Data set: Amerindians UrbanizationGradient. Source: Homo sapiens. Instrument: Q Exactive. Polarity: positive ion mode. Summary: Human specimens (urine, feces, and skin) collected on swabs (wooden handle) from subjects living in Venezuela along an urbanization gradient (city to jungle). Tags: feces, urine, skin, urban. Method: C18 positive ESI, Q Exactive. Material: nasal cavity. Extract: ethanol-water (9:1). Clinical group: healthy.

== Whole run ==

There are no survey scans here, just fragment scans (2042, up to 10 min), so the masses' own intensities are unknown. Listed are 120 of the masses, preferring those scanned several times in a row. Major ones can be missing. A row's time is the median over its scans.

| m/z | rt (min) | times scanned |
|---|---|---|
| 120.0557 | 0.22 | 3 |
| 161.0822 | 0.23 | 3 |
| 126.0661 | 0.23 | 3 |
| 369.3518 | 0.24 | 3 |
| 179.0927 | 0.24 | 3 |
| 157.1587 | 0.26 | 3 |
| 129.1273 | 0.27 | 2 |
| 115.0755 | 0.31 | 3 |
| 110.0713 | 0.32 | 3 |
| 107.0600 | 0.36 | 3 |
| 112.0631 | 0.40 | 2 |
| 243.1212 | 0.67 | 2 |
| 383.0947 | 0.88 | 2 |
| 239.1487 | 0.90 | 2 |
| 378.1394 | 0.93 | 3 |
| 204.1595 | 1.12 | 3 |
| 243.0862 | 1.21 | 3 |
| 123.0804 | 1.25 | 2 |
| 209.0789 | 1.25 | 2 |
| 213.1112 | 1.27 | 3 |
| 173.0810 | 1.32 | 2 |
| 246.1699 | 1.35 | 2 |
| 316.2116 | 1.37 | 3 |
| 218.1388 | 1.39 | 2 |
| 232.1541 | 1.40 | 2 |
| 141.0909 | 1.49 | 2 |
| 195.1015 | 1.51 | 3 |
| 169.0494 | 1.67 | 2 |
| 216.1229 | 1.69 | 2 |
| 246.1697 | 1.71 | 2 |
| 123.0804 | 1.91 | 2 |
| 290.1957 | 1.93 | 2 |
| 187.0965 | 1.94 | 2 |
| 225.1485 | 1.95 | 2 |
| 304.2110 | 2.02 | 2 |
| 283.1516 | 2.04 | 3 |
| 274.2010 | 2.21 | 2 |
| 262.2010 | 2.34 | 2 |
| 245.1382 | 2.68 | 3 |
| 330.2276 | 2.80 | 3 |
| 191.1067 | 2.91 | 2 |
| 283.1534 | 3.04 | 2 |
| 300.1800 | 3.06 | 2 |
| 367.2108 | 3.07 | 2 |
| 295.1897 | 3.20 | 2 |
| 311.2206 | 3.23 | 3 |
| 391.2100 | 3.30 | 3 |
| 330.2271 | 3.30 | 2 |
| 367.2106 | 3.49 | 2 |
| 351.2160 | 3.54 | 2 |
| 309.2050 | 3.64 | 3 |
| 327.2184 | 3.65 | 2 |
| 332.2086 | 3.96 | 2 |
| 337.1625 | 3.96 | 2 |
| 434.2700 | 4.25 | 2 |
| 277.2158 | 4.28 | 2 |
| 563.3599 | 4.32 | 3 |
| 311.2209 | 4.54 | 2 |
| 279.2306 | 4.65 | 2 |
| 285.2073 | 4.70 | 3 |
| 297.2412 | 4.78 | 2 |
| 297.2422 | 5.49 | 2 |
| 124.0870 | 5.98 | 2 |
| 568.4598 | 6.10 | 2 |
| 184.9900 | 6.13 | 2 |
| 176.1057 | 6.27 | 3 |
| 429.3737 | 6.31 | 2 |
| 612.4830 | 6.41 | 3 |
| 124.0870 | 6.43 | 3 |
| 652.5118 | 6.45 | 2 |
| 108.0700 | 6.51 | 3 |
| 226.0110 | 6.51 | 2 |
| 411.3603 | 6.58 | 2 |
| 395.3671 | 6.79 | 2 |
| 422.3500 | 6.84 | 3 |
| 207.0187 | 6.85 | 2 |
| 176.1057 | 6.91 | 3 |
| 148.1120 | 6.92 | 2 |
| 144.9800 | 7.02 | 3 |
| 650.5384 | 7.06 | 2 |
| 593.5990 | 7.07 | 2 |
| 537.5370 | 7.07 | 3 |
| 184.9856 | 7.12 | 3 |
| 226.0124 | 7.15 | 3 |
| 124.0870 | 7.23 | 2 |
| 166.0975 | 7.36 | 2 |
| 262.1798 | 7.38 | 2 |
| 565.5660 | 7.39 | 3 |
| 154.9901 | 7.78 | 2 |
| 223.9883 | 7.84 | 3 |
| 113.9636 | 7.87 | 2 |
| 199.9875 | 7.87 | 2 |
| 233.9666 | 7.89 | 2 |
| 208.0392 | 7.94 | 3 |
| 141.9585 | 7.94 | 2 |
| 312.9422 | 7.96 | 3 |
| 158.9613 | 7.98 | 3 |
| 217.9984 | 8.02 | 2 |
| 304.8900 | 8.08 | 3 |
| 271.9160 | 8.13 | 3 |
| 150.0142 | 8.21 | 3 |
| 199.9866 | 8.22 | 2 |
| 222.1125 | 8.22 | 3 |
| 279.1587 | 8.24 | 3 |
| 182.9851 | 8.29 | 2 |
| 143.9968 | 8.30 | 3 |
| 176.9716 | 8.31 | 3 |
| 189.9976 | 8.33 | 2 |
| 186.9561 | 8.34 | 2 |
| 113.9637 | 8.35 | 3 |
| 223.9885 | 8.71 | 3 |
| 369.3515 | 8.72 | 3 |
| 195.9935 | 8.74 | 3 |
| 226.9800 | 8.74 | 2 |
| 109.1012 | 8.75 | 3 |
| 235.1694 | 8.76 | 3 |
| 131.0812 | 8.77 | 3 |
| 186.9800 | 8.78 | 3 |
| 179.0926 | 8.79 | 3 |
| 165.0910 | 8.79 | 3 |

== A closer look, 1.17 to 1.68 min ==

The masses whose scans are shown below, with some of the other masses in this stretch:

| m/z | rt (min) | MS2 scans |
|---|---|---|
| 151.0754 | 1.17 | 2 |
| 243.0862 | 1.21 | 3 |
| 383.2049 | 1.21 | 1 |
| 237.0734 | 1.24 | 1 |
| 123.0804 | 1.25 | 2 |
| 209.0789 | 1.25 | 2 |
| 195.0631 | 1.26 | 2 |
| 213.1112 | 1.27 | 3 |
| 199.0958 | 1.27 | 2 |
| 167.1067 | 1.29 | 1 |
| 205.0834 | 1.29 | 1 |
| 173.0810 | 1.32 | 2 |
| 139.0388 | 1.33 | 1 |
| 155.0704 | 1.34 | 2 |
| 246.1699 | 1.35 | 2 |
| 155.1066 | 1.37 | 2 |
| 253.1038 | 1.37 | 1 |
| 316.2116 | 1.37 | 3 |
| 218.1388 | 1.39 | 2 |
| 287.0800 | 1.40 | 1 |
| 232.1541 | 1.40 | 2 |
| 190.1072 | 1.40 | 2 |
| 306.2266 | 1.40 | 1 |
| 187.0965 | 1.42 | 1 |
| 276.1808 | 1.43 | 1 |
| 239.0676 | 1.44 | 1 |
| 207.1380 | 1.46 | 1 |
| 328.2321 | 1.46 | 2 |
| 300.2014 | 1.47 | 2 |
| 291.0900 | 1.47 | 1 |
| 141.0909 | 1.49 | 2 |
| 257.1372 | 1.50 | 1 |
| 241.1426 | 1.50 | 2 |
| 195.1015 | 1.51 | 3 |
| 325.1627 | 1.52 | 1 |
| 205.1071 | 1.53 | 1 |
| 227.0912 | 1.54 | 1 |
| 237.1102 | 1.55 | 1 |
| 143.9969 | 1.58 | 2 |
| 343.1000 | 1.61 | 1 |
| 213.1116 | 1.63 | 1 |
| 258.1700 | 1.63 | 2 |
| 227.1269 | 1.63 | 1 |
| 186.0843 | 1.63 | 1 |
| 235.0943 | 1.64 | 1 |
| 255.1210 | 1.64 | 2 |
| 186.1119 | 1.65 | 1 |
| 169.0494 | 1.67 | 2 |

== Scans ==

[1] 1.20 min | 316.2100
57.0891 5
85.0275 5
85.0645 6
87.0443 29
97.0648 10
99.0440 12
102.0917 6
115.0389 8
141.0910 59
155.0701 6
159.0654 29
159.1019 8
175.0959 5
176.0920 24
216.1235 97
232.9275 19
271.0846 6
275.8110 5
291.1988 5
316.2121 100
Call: Likely formula C16H29NO5 ([M+H]+, ion C16H30NO5+).
Candidates for C16H29NO5 [M+H]+, with the chance of each:
COC(=O)CCC(=O)OCCN1C(C)(C)CC(O)CC1(C)C: 0.20
C=C(CC(=O)OC)OOCCN1C(C)(C)CC(O)CC1(C)C: 0.11
something else: 0.69
Peaks:
m/z 316.2121 C16H30NO5+ precursor
m/z 216.1235 C10H18NO4+ loss of C6H12O
m/z 176.0920 C7H14NO4+ loss of C9H16O
m/z 175.0959 C8H15O4+ loss of C8H15NO
m/z 159.1019 C8H15O3+ loss of C8H15NO2
m/z 159.0654 C7H11O4+ loss of C9H19NO
m/z 155.0701 C8H11O3+ loss of C8H19NO2
m/z 141.0910 C8H13O2+ loss of C8H17NO3
m/z 115.0389 C5H7O3+
m/z 102.0917 C5H12NO+
m/z 99.0440 C5H7O2+
m/z 97.0648 C6H9O+
m/z 87.0443 C4H7O2+
m/z 85.0645 C5H9O+
m/z 85.0275 C4H5O2+

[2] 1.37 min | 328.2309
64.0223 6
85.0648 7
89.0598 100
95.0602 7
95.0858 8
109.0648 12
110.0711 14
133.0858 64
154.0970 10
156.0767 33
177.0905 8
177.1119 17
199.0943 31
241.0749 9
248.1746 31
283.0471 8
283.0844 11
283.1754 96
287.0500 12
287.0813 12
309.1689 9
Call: Best ion formula, uncertain: C14H34NO7+. This scan alone may not settle the call.
Candidates for C14H30O7 [M+NH4]+, with the chance of each:
CCOCCOCCOCCOCCOCCOCCO: 0.33
something else: 0.67
Peaks:
m/z 283.1754 C12H27O7+ loss of C2H7N
m/z 177.1119 C8H17O4+
m/z 177.0905 C11H13O2+
m/z 109.0648 C7H9O+
m/z 95.0858 C7H11+
m/z 89.0598 C4H9O2+
m/z 85.0648 C5H9O+

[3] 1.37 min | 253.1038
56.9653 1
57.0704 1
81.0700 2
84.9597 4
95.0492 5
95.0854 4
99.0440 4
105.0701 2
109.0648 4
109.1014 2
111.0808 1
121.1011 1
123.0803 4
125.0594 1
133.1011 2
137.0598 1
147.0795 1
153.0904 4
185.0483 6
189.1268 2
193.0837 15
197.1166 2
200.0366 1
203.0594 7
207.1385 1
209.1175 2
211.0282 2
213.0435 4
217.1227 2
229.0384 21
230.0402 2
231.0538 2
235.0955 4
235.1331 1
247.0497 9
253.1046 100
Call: Composition C11H18NaO5+; not identified further. This scan alone may not settle the call.

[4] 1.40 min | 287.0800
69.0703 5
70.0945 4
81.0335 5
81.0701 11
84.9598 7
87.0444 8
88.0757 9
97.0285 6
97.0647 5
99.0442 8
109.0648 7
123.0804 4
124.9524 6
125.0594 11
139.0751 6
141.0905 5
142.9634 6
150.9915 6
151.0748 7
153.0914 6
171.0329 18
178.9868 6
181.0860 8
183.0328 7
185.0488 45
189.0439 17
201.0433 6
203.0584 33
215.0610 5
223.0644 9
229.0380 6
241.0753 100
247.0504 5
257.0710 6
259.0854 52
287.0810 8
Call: Reads as metal adduct ion.

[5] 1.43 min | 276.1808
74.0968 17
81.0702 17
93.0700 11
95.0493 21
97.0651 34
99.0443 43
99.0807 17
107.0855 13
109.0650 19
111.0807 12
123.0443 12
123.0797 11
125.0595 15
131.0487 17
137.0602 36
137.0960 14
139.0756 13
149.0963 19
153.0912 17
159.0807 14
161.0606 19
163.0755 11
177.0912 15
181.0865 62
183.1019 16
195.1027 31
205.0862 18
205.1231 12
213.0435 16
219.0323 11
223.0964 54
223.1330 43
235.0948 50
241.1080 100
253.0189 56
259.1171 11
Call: Likely formula C13H25NO5 ([M+H]+, ion C13H26NO5+). This scan alone may not settle the call.
Peaks:
m/z 223.1330 C13H19O3+ loss of 2 H2O + NH3
m/z 205.1231 C13H17O2+
m/z 195.1027 C11H15O3+
m/z 183.1019 C10H15O3+
m/z 181.0865 C10H13O3+
m/z 177.0912 C11H13O2+
m/z 163.0755 C10H11O2+
m/z 159.0807 C11H11O+
m/z 149.0963 C10H13O+
m/z 139.0756 C8H11O2+
m/z 137.0960 C9H13O+
m/z 137.0602 C8H9O2+
m/z 131.0487 C9H7O+
m/z 125.0595 C7H9O2+
m/z 123.0443 C7H7O2+
m/z 111.0807 C7H11O+ loss of C6H15NO4
m/z 109.0650 C7H9O+
m/z 107.0855 C8H11+
m/z 99.0807 C6H11O+ loss of C7H15NO4
m/z 99.0443 C5H7O2+ loss of C8H19NO3
m/z 97.0651 C6H9O+ loss of C7H17NO4
m/z 95.0493 C6H7O+
m/z 93.0700 C7H9+
m/z 81.0702 C6H9+ loss of C7H17NO5
m/z 74.0968 C4H12N+

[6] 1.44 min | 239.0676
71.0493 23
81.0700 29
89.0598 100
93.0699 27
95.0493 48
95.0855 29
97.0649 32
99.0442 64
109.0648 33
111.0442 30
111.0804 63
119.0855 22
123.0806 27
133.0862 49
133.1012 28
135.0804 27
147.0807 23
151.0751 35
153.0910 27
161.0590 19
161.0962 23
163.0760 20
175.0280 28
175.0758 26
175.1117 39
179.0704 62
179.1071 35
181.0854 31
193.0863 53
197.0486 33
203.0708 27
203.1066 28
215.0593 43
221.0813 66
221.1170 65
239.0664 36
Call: Likely formula C10H16O4 ([M+K]+, ion C10H16KO4+).
Peaks:
m/z 239.0664 C10H16KO4+ precursor
m/z 181.0854 C10H13O3+
m/z 163.0760 C10H11O2+
m/z 153.0910 C9H13O2+ loss of CH3KO2
m/z 151.0751 C9H11O2+
m/z 147.0807 C10H11O+
m/z 119.0855 C9H11+
m/z 111.0804 C7H11O+ loss of C3H5KO3
m/z 111.0442 C6H7O2+ loss of C4H9KO2
m/z 109.0648 C7H9O+ loss of C3H7KO3
m/z 99.0442 C5H7O2+ loss of C5H9KO2
m/z 97.0649 C6H9O+ loss of C4H7KO3
m/z 95.0855 C7H11+ loss of C3H5KO4
m/z 95.0493 C6H7O+ loss of C4H9KO3
m/z 93.0699 C7H9+ loss of C3H7KO4
m/z 89.0598 C4H9O2+ loss of C6H7KO2
m/z 81.0700 C6H9+ loss of C4H7KO4
m/z 71.0493 C4H7O+ loss of C6H9KO3

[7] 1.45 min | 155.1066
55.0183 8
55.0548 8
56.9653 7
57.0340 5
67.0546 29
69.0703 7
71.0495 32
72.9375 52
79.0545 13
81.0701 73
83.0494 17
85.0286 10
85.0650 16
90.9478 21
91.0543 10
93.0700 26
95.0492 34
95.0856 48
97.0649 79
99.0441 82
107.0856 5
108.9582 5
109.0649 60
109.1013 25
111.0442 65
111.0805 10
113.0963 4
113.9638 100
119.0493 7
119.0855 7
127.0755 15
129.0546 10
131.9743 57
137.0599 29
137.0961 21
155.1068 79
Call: Likely formula C9H14O2 ([M+H]+, ion C9H15O2+).
Peaks:
m/z 155.1068 C9H15O2+ precursor
m/z 137.0961 C9H13O+ loss of H2O
m/z 127.0755 C7H11O2+ loss of C2H4
m/z 119.0855 C9H11+ loss of 2 H2O
m/z 113.0963 C7H13O+ loss of C2H2O
m/z 111.0805 C7H11O+ loss of C2H4O
m/z 111.0442 C6H7O2+ loss of C3H8
m/z 109.1013 C8H13+ loss of CH2O2
m/z 109.0649 C7H9O+ loss of C2H6O
m/z 107.0856 C8H11+ loss of CH4O2
m/z 99.0441 C5H7O2+ loss of C4H8
m/z 97.0649 C6H9O+ loss of C3H6O
m/z 95.0856 C7H11+ loss of C2H4O2
m/z 95.0492 C6H7O+ loss of C3H8O
m/z 93.0700 C7H9+ loss of C2H6O2
m/z 91.0543 C7H7+
m/z 85.0650 C5H9O+ loss of C4H6O
m/z 85.0286 C4H5O2+ loss of C5H10
m/z 83.0494 C5H7O+ loss of C4H8O
m/z 81.0701 C6H9+ loss of C3H6O2
m/z 79.0545 C6H7+ loss of C3H8O2
m/z 71.0495 C4H7O+ loss of C5H8O
m/z 69.0703 C5H9+ loss of C4H6O2
m/z 67.0546 C5H7+ loss of C4H8O2
m/z 57.0340 C3H5O+ loss of C6H10O
m/z 55.0548 C4H7+ loss of C5H8O2
m/z 55.0183 C3H3O+ loss of C6H12O

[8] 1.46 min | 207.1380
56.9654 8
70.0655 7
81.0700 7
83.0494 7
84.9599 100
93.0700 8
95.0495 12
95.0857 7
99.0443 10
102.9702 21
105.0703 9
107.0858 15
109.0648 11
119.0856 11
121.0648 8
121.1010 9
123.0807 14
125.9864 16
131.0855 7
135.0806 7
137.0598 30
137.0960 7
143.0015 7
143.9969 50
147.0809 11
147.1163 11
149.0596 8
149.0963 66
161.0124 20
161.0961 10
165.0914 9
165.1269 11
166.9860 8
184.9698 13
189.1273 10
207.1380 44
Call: Composition C13H19O2+; not identified further.

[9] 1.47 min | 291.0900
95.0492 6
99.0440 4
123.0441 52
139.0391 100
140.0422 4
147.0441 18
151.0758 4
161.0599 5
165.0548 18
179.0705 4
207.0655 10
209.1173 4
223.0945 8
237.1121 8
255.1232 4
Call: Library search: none. Ranked ion formulas (unconfirmed): C12H19O6S+, score 0.38.

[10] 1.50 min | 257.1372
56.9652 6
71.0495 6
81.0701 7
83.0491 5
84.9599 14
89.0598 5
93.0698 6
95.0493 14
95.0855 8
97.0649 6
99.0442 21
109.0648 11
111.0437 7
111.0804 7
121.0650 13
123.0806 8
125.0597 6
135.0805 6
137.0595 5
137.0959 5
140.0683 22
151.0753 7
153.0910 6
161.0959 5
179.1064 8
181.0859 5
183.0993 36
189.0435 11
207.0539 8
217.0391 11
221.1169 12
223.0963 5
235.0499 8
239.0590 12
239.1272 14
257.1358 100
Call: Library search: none. No formula scored well. Precursor loses H2O to 239.1272, 2 H2O to 221.1169, C6H10O4 to 111.0804, C6H10O5 to 95.0855. Small ions: 95.0855 C7H11+, 93.0698 C7H9+, 89.0598 C4H9O2+, 81.0701 C6H9+, 71.0495 C4H7O+.

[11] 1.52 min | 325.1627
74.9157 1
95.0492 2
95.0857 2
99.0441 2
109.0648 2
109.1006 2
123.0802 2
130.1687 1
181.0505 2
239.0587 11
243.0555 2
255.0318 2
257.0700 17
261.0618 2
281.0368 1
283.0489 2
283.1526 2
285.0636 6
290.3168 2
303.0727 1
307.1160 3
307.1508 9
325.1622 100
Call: Likely formula C15H26O6 ([M+Na]+, ion C15H26NaO6+).

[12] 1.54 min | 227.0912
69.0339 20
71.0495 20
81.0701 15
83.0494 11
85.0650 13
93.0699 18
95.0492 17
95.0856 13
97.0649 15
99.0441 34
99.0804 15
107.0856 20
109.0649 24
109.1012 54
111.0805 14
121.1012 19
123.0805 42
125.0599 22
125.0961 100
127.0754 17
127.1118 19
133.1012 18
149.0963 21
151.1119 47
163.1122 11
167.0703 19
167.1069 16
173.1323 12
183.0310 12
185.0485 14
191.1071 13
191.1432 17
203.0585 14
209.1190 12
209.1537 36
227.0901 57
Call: Likely formula C11H14O5 ([M+H]+, ion C11H15O5+). This scan alone may not settle the call.
Candidates for C11H14O5 [M+H]+, with the chance of each:
COc1cc(C(=O)CCO)cc(OC)c1O: 0.22
3-hydroxy-1-(2-hydroxy-4,5-dimethoxyphenyl)propan-1-one, COc1cc(O)c(C(=O)CCO)cc1OC: 0.20
3-hydroxy-1-(2-hydroxy-4,6-dimethoxyphenyl)propan-1-one, COc1cc(O)c(C(=O)CCO)c(OC)c1: 0.05
3-hydroxy-1-(3-hydroxy-4,5-dimethoxyphenyl)propan-1-one, COc1cc(C(=O)CCO)cc(O)c1OC: 0.03
something else: 0.50
Peaks:
m/z 227.0901 C11H15O5+ precursor
m/z 167.0703 C9H11O3+ loss of C2H4O2
m/z 149.0963 C10H13O+ loss of CH2O4
m/z 127.1118 C8H15O+ loss of C3O4
m/z 127.0754 C7H11O2+ loss of C4H4O3
m/z 125.0599 C7H9O2+ loss of C4H6O3
m/z 111.0805 C7H11O+ loss of C4H4O4
m/z 109.1012 C8H13+ loss of C3H2O5
m/z 109.0649 C7H9O+ loss of C4H6O4
m/z 107.0856 C8H11+ loss of C3H4O5
m/z 99.0804 C6H11O+ loss of C5H4O4
m/z 99.0441 C5H7O2+ loss of C6H8O3
m/z 97.0649 C6H9O+ loss of C5H6O4
m/z 95.0856 C7H11+ loss of C4H4O5
m/z 95.0492 C6H7O+ loss of C5H8O4
m/z 93.0699 C7H9+ loss of C4H6O5
m/z 85.0650 C5H9O+ loss of C6H6O4
m/z 83.0494 C5H7O+ loss of C6H8O4
m/z 81.0701 C6H9+ loss of C5H6O5
m/z 71.0495 C4H7O+ loss of C7H8O4
m/z 69.0339 C4H5O+ loss of C7H10O4

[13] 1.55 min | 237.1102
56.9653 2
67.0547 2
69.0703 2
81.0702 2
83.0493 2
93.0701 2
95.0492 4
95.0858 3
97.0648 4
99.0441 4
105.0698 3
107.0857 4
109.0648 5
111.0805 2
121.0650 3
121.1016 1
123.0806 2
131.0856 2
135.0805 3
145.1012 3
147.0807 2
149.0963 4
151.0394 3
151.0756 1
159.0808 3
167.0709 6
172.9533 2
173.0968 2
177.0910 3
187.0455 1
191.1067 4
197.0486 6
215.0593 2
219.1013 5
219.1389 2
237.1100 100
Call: Best ion formula, uncertain: C11H18NaO4+. Another ion of the same compound would help confirm this.
Peaks:
m/z 237.1100 C11H18NaO4+ precursor
m/z 177.0910 C11H13O2+
m/z 167.0709 C9H11O3+
m/z 159.0808 C11H11O+
m/z 151.0756 C9H11O2+
m/z 149.0963 C10H13O+
m/z 147.0807 C10H11O+
m/z 145.1012 C11H13+
m/z 131.0856 C10H11+
m/z 121.0650 C8H9O+
m/z 111.0805 C7H11O+ loss of C4H7NaO3
m/z 109.0648 C7H9O+ loss of C4H9NaO3
m/z 107.0857 C8H11+ loss of C3H7NaO4
m/z 105.0698 C8H9+
m/z 99.0441 C5H7O2+ loss of C6H11NaO2
m/z 97.0648 C6H9O+ loss of C5H9NaO3
m/z 95.0858 C7H11+ loss of C4H7NaO4
m/z 95.0492 C6H7O+ loss of C5H11NaO3
m/z 93.0701 C7H9+ loss of C4H9NaO4
m/z 83.0493 C5H7O+ loss of C6H11NaO3
m/z 81.0702 C6H9+ loss of C5H9NaO4
m/z 69.0703 C5H9+ loss of C6H9NaO4
m/z 67.0547 C5H7+ loss of C6H11NaO4

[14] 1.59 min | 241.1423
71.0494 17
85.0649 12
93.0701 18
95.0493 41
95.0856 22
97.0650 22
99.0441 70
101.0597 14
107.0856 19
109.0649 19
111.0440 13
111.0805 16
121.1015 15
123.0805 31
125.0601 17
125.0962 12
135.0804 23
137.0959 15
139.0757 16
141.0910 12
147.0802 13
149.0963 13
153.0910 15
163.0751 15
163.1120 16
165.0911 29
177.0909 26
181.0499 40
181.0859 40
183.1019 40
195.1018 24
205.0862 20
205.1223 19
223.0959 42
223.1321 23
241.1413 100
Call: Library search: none. No formula scored well. Precursor loses H2O to 223.1321, 2 H2O to 205.1223, C2H6O to 195.1018, C6H10O4 to 95.0856. Small ions: 125.0601 C7H9O2+, 107.0856 C8H11+, 95.0856 C7H11+, 93.0701 C7H9+.

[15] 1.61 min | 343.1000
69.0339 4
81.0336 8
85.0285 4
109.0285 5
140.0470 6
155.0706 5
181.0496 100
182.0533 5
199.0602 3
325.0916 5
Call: [M+H-H2O]+ of C15H20O10; a weak lead is COc1cc(C(=O)OCC2OC(O)C(O)C(O)C2O)cc(OC)c1O or something close to it. Likely class: Tannins.
Peaks:
m/z 325.0916 C15H17O8+ loss of H2O
m/z 181.0496 C9H9O4+ loss of C6H10O5
m/z 155.0706 C8H11O3+ loss of C7H8O6
m/z 109.0285 C6H5O2+
m/z 81.0336 C5H5O+

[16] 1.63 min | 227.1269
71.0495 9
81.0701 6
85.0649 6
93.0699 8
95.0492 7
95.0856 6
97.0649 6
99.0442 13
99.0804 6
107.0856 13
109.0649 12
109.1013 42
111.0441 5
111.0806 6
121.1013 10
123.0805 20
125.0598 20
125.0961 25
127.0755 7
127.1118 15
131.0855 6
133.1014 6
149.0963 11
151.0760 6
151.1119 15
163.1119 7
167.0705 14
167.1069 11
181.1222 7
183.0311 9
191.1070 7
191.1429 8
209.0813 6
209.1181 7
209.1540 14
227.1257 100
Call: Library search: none. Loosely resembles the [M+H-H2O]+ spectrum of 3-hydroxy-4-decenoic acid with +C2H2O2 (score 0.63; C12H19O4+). Ranked ion formulas (unconfirmed): C12H19O4+, score 0.85. Top candidate: [M+H]+ of C12H18O4. Under C12H19O4+: assigned ions: 209.1181 C12H17O3+, 191.1070 C12H15O2+, 181.1222 C11H17O2+, 167.1069 C10H15O2+, 167.0705 C9H11O3+, 163.1119 C11H15O+, 151.1119 C10H15O+, 151.0760 C9H11O2+, 149.0963 C10H13O+, 131.0855 C10H11+, 127.1118 C8H15O+, 127.0755 C7H11O2+, 125.0598 C7H9O2+, 111.0806 C7H11O+, 111.0441 C6H7O2+, 109.1013 C8H13+, 109.0649 C7H9O+, 107.0856 C8H11+, 99.0804 C6H11O+, 99.0442 C5H7O2+, 97.0649 C6H9O+, 95.0856 C7H11+, 95.0492 C6H7O+, 93.0699 C7H9+, 85.0649 C5H9O+, 81.0701 C6H9+, 71.0495 C4H7O+. Precursor loses 2 H2O to 191.1070, CH2O2 to 181.1222, C2H4O2 to 167.1069, CH2O2 + H2O to 163.1119.

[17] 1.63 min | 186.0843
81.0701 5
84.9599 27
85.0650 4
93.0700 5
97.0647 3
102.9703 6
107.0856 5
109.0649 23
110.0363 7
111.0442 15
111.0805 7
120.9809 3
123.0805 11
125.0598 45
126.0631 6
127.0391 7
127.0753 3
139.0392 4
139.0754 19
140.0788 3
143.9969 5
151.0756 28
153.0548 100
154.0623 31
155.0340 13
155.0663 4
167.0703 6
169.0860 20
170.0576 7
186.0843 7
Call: Likely formula C9H12O4 ([M+H]+, ion C9H13O4+). The selected precursor is its M+1 isotope peak.

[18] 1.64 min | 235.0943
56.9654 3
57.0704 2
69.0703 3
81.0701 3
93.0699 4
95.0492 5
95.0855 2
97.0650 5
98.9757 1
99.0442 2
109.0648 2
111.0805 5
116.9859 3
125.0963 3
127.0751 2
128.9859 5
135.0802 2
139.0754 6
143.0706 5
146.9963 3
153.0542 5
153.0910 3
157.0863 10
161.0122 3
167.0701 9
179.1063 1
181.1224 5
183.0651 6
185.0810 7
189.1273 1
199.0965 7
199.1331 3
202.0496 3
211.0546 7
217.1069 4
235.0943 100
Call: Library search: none. No formula scored well. Small ions: 157.0863 C8H13O3+, 143.0706 C7H11O3+, 95.0855 C7H11+, 93.0699 C7H9+, 81.0701 C6H9+, 69.0703 C5H9+, 57.0704 C4H9+.

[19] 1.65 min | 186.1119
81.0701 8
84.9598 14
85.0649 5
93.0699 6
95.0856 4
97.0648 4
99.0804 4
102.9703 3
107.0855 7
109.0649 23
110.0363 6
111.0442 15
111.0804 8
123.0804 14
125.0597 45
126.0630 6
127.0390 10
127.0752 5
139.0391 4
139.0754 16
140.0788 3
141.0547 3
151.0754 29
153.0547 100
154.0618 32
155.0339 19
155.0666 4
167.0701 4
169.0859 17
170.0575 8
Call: Likely formula C9H12O3 ([M+NH4]+, ion C9H16NO3+).
Candidates for C9H12O3 [M+NH4]+, with the chance of each:
1,2,3-trimethoxybenzene, COc1cccc(OC)c1OC: 0.06
1,2,4-Trimethoxybenzene, COc1ccc(OC)c(OC)c1: 0.04
something else: 0.90
Peaks:
m/z 169.0859 C9H13O3+ loss of NH3
m/z 154.0618 C8H10O3+•
m/z 151.0754 C9H11O2+ loss of H2O + NH3
m/z 139.0754 C8H11O2+ loss of CH5NO
m/z 127.0752 C7H11O2+ loss of C2H5NO
m/z 127.0390 C6H7O3+ loss of C3H9N
m/z 125.0597 C7H9O2+ loss of C2H7NO
m/z 111.0804 C7H11O+ loss of C2H5NO2
m/z 111.0442 C6H7O2+ loss of C3H9NO
m/z 109.0649 C7H9O+ loss of C2H7NO2
m/z 107.0855 C8H11+ loss of CH5NO3
m/z 95.0856 C7H11+ loss of C2H5NO3
m/z 93.0699 C7H9+ loss of C2H7NO3
m/z 85.0649 C5H9O+ loss of C4H7NO2
m/z 81.0701 C6H9+ loss of C3H7NO3

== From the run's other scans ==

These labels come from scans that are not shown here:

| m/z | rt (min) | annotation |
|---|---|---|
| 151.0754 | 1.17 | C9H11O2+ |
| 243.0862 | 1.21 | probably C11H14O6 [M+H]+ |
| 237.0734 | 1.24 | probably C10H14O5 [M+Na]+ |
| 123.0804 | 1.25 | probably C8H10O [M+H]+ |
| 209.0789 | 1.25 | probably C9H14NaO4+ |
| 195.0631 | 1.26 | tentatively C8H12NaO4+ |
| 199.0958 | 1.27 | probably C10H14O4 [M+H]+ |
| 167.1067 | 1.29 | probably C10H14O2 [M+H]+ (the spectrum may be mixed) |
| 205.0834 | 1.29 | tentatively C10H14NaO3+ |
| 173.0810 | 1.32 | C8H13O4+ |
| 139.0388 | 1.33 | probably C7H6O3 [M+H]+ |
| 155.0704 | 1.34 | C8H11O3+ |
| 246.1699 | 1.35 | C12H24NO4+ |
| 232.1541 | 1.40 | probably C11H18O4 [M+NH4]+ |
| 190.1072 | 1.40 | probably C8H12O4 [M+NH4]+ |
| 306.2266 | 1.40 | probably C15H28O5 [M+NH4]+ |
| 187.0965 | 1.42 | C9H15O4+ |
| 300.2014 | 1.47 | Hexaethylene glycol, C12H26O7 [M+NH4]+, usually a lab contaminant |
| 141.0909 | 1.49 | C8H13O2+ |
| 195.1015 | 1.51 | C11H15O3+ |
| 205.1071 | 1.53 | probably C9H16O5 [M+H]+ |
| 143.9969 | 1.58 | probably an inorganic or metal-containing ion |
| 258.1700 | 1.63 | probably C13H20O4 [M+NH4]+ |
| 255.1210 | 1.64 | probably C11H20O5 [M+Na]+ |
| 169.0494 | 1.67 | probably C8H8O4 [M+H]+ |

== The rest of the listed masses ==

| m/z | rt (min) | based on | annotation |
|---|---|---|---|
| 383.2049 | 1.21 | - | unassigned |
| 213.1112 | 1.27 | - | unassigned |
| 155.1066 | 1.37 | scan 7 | probably C9H14O2 [M+H]+ |
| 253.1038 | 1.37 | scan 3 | probably C11H18NaO5+ |
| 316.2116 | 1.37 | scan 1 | probably C16H29NO5 [M+H]+ |
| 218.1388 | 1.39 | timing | probably [M+NH4]+ of the molecule that gives 239.0676 (C10H16O4) |
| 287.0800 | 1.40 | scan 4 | probably a metal adduct ion |
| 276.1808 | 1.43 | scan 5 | probably C13H25NO5 [M+H]+ |
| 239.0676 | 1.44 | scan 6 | probably C10H16O4 [M+K]+ |
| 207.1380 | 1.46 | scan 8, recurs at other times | probably C13H19O2+ (perhaps background, or a peak's tail) |
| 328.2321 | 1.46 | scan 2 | tentatively C14H34NO7+ |
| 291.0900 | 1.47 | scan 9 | unassigned |
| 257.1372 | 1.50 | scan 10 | unassigned |
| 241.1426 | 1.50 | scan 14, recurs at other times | unassigned (perhaps background, or a peak's tail) |
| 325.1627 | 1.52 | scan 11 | probably C15H26O6 [M+Na]+ |
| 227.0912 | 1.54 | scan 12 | probably C11H14O5 [M+H]+ |
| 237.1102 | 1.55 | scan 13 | tentatively C11H18NaO4+ |
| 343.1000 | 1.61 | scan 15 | tentatively COc1cc(C(=O)OCC2OC(O)C(O)C(O)C2O)cc(OC)c1O or an isomer, C15H20O10 [M+H-H2O]+ |
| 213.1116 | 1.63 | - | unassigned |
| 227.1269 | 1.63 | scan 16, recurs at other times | unassigned (perhaps background, or a peak's tail) |
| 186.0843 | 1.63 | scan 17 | perhaps an isotope peak of C9H13O4+ |
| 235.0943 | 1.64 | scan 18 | unassigned |
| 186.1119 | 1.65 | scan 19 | probably C9H12O3 [M+NH4]+ |

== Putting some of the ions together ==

- At 1.44 min, 2 masses probably come from one molecule, C10H16O4: 239.0676 [M+K]+ and 218.1388 [M+NH4]+.